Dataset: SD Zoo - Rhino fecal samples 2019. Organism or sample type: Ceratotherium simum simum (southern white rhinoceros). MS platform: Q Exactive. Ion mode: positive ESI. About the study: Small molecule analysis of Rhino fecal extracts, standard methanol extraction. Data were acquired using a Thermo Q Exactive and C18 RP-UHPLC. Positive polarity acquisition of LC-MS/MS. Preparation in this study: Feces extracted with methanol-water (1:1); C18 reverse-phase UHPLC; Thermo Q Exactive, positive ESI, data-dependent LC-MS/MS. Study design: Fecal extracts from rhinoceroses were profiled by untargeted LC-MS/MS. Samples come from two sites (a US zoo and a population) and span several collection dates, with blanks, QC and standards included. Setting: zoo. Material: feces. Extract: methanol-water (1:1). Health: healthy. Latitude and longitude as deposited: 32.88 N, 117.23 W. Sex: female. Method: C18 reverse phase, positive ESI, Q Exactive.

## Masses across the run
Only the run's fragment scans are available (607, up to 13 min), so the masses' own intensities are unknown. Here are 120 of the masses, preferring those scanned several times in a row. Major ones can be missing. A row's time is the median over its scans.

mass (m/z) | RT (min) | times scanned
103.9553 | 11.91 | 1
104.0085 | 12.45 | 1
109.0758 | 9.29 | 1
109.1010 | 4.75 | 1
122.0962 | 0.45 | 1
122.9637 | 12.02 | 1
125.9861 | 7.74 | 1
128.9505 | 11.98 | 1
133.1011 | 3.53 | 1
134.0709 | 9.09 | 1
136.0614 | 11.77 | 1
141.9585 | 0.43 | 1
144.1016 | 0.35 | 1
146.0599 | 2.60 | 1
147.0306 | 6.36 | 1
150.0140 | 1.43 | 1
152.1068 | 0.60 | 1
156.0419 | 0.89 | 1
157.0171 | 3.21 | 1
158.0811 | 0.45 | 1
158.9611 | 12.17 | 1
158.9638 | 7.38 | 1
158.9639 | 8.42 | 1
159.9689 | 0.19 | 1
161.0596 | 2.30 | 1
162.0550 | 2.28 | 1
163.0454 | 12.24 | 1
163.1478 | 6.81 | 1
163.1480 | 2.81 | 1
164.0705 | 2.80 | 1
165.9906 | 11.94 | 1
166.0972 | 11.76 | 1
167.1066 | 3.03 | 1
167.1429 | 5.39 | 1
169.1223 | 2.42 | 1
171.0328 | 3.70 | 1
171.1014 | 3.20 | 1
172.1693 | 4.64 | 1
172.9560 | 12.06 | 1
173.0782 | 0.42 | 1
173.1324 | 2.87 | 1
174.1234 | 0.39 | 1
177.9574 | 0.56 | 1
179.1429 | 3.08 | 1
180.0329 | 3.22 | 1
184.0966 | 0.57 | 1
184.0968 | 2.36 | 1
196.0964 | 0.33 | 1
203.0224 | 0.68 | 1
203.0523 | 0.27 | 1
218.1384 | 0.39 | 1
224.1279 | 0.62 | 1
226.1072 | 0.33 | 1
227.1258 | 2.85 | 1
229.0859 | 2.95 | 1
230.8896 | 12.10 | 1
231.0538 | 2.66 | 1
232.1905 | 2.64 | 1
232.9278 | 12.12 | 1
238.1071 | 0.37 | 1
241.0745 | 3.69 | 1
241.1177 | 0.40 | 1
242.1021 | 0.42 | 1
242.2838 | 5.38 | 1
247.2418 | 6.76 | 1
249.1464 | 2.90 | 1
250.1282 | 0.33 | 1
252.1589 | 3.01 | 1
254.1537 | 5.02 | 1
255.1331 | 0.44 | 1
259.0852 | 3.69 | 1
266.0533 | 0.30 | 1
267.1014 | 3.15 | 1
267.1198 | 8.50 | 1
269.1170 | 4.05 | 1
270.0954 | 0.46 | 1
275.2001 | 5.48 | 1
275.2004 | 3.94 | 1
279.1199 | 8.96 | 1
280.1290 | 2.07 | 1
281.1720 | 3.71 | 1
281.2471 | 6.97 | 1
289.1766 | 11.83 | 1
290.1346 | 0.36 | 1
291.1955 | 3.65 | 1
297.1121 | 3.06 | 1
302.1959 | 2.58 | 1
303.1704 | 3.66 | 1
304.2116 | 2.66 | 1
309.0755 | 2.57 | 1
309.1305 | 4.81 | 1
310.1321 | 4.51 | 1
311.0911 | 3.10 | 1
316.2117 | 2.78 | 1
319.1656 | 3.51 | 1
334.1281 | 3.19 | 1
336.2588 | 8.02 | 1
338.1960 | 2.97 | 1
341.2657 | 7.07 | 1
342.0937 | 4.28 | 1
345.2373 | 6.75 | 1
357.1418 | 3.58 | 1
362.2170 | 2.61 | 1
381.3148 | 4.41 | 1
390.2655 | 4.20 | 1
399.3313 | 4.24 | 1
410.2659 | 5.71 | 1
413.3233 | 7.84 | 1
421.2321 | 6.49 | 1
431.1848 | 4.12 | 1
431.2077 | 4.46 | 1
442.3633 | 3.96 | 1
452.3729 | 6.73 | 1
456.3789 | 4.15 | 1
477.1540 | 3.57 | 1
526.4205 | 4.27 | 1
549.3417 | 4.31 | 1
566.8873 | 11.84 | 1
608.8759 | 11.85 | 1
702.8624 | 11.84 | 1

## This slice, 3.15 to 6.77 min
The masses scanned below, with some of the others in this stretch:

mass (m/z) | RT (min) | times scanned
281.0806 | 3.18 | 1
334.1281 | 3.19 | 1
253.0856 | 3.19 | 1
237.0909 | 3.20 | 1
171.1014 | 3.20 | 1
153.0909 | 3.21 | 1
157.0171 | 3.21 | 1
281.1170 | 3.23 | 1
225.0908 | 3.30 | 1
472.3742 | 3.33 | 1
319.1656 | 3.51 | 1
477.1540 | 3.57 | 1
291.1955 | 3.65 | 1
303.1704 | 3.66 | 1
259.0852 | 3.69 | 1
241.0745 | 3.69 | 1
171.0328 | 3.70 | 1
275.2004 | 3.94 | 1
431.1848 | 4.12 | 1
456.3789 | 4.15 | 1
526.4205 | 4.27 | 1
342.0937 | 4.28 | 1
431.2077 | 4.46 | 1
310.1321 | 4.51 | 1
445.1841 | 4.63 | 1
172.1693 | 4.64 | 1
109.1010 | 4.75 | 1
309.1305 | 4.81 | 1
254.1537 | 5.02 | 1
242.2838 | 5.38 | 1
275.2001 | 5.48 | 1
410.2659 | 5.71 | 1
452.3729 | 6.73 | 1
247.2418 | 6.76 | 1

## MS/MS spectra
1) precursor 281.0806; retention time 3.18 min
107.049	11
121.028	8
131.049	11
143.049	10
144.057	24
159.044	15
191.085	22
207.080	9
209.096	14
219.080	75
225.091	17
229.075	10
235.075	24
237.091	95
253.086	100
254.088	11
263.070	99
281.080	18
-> The ion is C17H13O4+. Confidence 1.00. Class: Naphthalenes.
Fragment ions:
  m/z 107.049 C7H7O+
  m/z 121.028 C7H5O2+
  m/z 131.049 C9H7O+
  m/z 143.049 C10H7O+
  m/z 144.057 C10H8O+•
  m/z 159.044 C10H7O2+
  m/z 191.085 C15H11+
  m/z 207.080 C15H11O+
  m/z 209.096 C15H13O+
  m/z 219.080 C16H11O+
  m/z 225.091 C15H13O2+
  m/z 235.075 C16H11O2+
  m/z 237.091 C16H13O2+
  m/z 253.086 C16H13O3+
  m/z 263.070 C17H11O3+
  m/z 281.080 C17H13O4+ (precursor)

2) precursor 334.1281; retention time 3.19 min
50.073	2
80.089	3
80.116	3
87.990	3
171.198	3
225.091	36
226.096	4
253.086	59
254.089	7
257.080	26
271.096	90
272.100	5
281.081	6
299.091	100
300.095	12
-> The ion is C17H20NO6+. Confidence 1.00.
Fragment ions:
  m/z 225.091 C15H13O2+
  m/z 253.086 C16H13O3+
  m/z 257.080 C15H13O4+
  m/z 271.096 C16H15O4+
  m/z 281.081 C17H13O4+
  m/z 299.091 C17H15O5+

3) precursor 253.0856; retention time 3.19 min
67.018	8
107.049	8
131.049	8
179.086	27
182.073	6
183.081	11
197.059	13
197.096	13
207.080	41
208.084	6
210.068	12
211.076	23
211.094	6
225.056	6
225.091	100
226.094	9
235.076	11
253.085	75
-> The ion is C16H13O3+. Confidence 1.00.
Fragment ions:
  m/z 67.018 C4H3O+
  m/z 107.049 C7H7O+
  m/z 131.049 C9H7O+
  m/z 179.086 C14H11+
  m/z 183.081 C13H11O+
  m/z 197.059 C13H9O2+
  m/z 197.096 C14H13O+
  m/z 207.080 C15H11O+
  m/z 210.068 C14H10O2+•
  m/z 211.076 C14H11O2+
  m/z 225.091 C15H13O2+
  m/z 235.076 C16H11O2+
  m/z 253.085 C16H13O3+ (precursor)

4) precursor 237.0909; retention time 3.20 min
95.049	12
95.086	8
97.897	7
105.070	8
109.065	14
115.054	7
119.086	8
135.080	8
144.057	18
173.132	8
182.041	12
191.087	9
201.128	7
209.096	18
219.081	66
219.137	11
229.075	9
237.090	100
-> The ion is C16H13O2+. Confidence 1.00. Class: Naphthalenes.
Fragment ions:
  m/z 95.049 C6H7O+
  m/z 105.070 C8H9+
  m/z 115.054 C9H7+
  m/z 144.057 C10H8O+•
  m/z 209.096 C15H13O+
  m/z 219.081 C16H11O+
  m/z 237.090 C16H13O2+ (precursor)

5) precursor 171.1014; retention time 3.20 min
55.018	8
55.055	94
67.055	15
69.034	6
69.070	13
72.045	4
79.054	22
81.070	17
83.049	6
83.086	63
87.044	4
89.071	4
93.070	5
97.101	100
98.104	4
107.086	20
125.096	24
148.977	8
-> The ion is C9H15O3+. Confidence 1.00. Class: Lactones.
Fragment ions:
  m/z 55.018 C3H3O+
  m/z 55.055 C4H7+
  m/z 67.055 C5H7+
  m/z 69.034 C4H5O+
  m/z 69.070 C5H9+
  m/z 79.054 C6H7+
  m/z 81.070 C6H9+
  m/z 83.049 C5H7O+
  m/z 83.086 C6H11+
  m/z 93.070 C7H9+
  m/z 97.101 C7H13+
  m/z 107.086 C8H11+
  m/z 125.096 C8H13O+

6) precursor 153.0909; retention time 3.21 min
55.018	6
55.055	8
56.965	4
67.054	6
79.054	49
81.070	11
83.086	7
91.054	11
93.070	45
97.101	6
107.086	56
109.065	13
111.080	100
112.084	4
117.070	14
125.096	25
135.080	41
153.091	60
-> The ion is C9H13O2+. Confidence 1.00.
Fragment ions:
  m/z 55.018 C3H3O+
  m/z 55.055 C4H7+
  m/z 67.054 C5H7+
  m/z 79.054 C6H7+
  m/z 81.070 C6H9+
  m/z 83.086 C6H11+
  m/z 91.054 C7H7+
  m/z 93.070 C7H9+
  m/z 97.101 C7H13+
  m/z 107.086 C8H11+
  m/z 109.065 C7H9O+
  m/z 111.080 C7H11O+
  m/z 117.070 C9H9+
  m/z 125.096 C8H13O+
  m/z 135.080 C9H11O+
  m/z 153.091 C9H13O2+ (precursor)

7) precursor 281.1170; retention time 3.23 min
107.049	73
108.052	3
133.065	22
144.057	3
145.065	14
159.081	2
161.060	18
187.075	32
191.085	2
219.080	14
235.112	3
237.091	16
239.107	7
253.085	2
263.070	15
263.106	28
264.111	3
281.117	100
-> The ion is C18H17O3+. Confidence 1.00.
Fragment ions:
  m/z 107.049 C7H7O+
  m/z 133.065 C9H9O+
  m/z 145.065 C10H9O+
  m/z 161.060 C10H9O2+
  m/z 187.075 C12H11O2+
  m/z 219.080 C16H11O+
  m/z 235.112 C17H15O+
  m/z 237.091 C16H13O2+
  m/z 239.107 C16H15O2+
  m/z 263.106 C18H15O2+
  m/z 281.117 C18H17O3+ (precursor)

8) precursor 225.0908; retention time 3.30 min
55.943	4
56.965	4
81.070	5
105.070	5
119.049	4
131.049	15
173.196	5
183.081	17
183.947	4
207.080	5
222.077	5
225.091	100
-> The ion is C15H13O2+. Confidence 0.98.
Ranked candidates for C15H12O2 [M+H]+:
  2'-Hydroxychalcone, O=C(C=Cc1ccccc1)c1ccccc1O (0.06)
  2-(3H-1-benzofuran-2-ylidenemethyl)phenol, Oc1ccccc1C=C1Cc2ccccc2O1 (0.04)
  2-phenyl-2H-chromen-3-ol, OC1=Cc2ccccc2OC1c1ccccc1 (0.04)
  Oc1ccc(C2=COc3ccccc3C2)cc1 (in silico) (0.03)
  other (0.83)
Fragment ions:
  m/z 105.070 C8H9+
  m/z 119.049 C8H7O+
  m/z 131.049 C9H7O+
  m/z 183.081 C13H11O+
  m/z 207.080 C15H11O+
  m/z 225.091 C15H13O2+ (precursor)

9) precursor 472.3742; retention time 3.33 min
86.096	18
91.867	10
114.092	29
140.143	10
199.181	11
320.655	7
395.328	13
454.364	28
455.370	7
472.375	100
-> Formula C25H49N3O5 ([M+H]+), rings plus double bonds: 3. No structure assigned.
Fragment ions:
  m/z 86.096 C5H12N+
  m/z 114.092 C6H12NO+
  m/z 140.143 C9H18N+
  m/z 199.181 C11H23N2O+
  m/z 395.328 C23H43N2O3+
  m/z 454.364 C25H48N3O4+
  m/z 472.375 C25H50N3O5+ (precursor)

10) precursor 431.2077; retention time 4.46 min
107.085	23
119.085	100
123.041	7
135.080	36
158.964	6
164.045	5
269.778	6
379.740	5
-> The ion is C24H31O7+. Confidence 0.98.
Fragment ions:
  m/z 107.085 C8H11+
  m/z 119.085 C9H11+
  m/z 135.080 C9H11O+

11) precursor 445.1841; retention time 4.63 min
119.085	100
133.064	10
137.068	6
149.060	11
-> The ion is C24H29O8+. Confidence 0.93.
Fragment ions:
  m/z 119.085 C9H11+
  m/z 133.064 C9H9O+
  m/z 149.060 C9H9O2+

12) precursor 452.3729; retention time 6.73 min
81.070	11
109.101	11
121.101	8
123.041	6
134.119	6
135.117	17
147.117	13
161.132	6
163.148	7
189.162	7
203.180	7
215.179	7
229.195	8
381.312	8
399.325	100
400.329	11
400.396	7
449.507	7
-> The ion is C27H50NO4+. Confidence 1.00. Class: Steroids and steroid derivatives.
Fragment ions:
  m/z 81.070 C6H9+
  m/z 109.101 C8H13+
  m/z 121.101 C9H13+
  m/z 135.117 C10H15+
  m/z 147.117 C11H15+
  m/z 161.132 C12H17+
  m/z 163.148 C12H19+
  m/z 203.180 C15H23+
  m/z 215.179 C16H23+
  m/z 229.195 C17H25+
  m/z 399.325 C27H43O2+

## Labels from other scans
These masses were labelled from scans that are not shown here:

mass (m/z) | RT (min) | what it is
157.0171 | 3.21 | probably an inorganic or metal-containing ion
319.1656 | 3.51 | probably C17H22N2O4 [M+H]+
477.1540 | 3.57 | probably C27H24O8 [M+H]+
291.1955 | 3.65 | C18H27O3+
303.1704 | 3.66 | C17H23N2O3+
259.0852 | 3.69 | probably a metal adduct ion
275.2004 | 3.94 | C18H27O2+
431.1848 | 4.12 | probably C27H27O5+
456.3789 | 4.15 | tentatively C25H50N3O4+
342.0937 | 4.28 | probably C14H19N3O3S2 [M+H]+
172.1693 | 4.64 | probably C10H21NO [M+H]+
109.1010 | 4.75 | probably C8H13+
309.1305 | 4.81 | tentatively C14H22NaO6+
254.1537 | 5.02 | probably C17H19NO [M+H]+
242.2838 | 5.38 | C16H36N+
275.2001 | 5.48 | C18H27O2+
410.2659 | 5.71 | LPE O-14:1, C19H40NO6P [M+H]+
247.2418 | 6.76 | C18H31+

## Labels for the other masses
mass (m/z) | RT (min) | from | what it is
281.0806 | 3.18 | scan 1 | C17H13O4+
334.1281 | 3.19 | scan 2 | C17H20NO6+
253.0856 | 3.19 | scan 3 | C16H13O3+
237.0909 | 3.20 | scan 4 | C16H13O2+
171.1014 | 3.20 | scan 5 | C9H15O3+
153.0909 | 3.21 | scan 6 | C9H13O2+
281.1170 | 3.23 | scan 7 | C18H17O3+
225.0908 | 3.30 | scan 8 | C15H13O2+
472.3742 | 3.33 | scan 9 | probably C25H49N3O5 [M+H]+
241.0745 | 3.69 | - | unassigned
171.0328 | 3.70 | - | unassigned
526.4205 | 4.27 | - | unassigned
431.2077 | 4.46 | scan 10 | C24H31O7+
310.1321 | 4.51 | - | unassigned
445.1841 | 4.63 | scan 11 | C24H29O8+
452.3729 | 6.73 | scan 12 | C27H50NO4+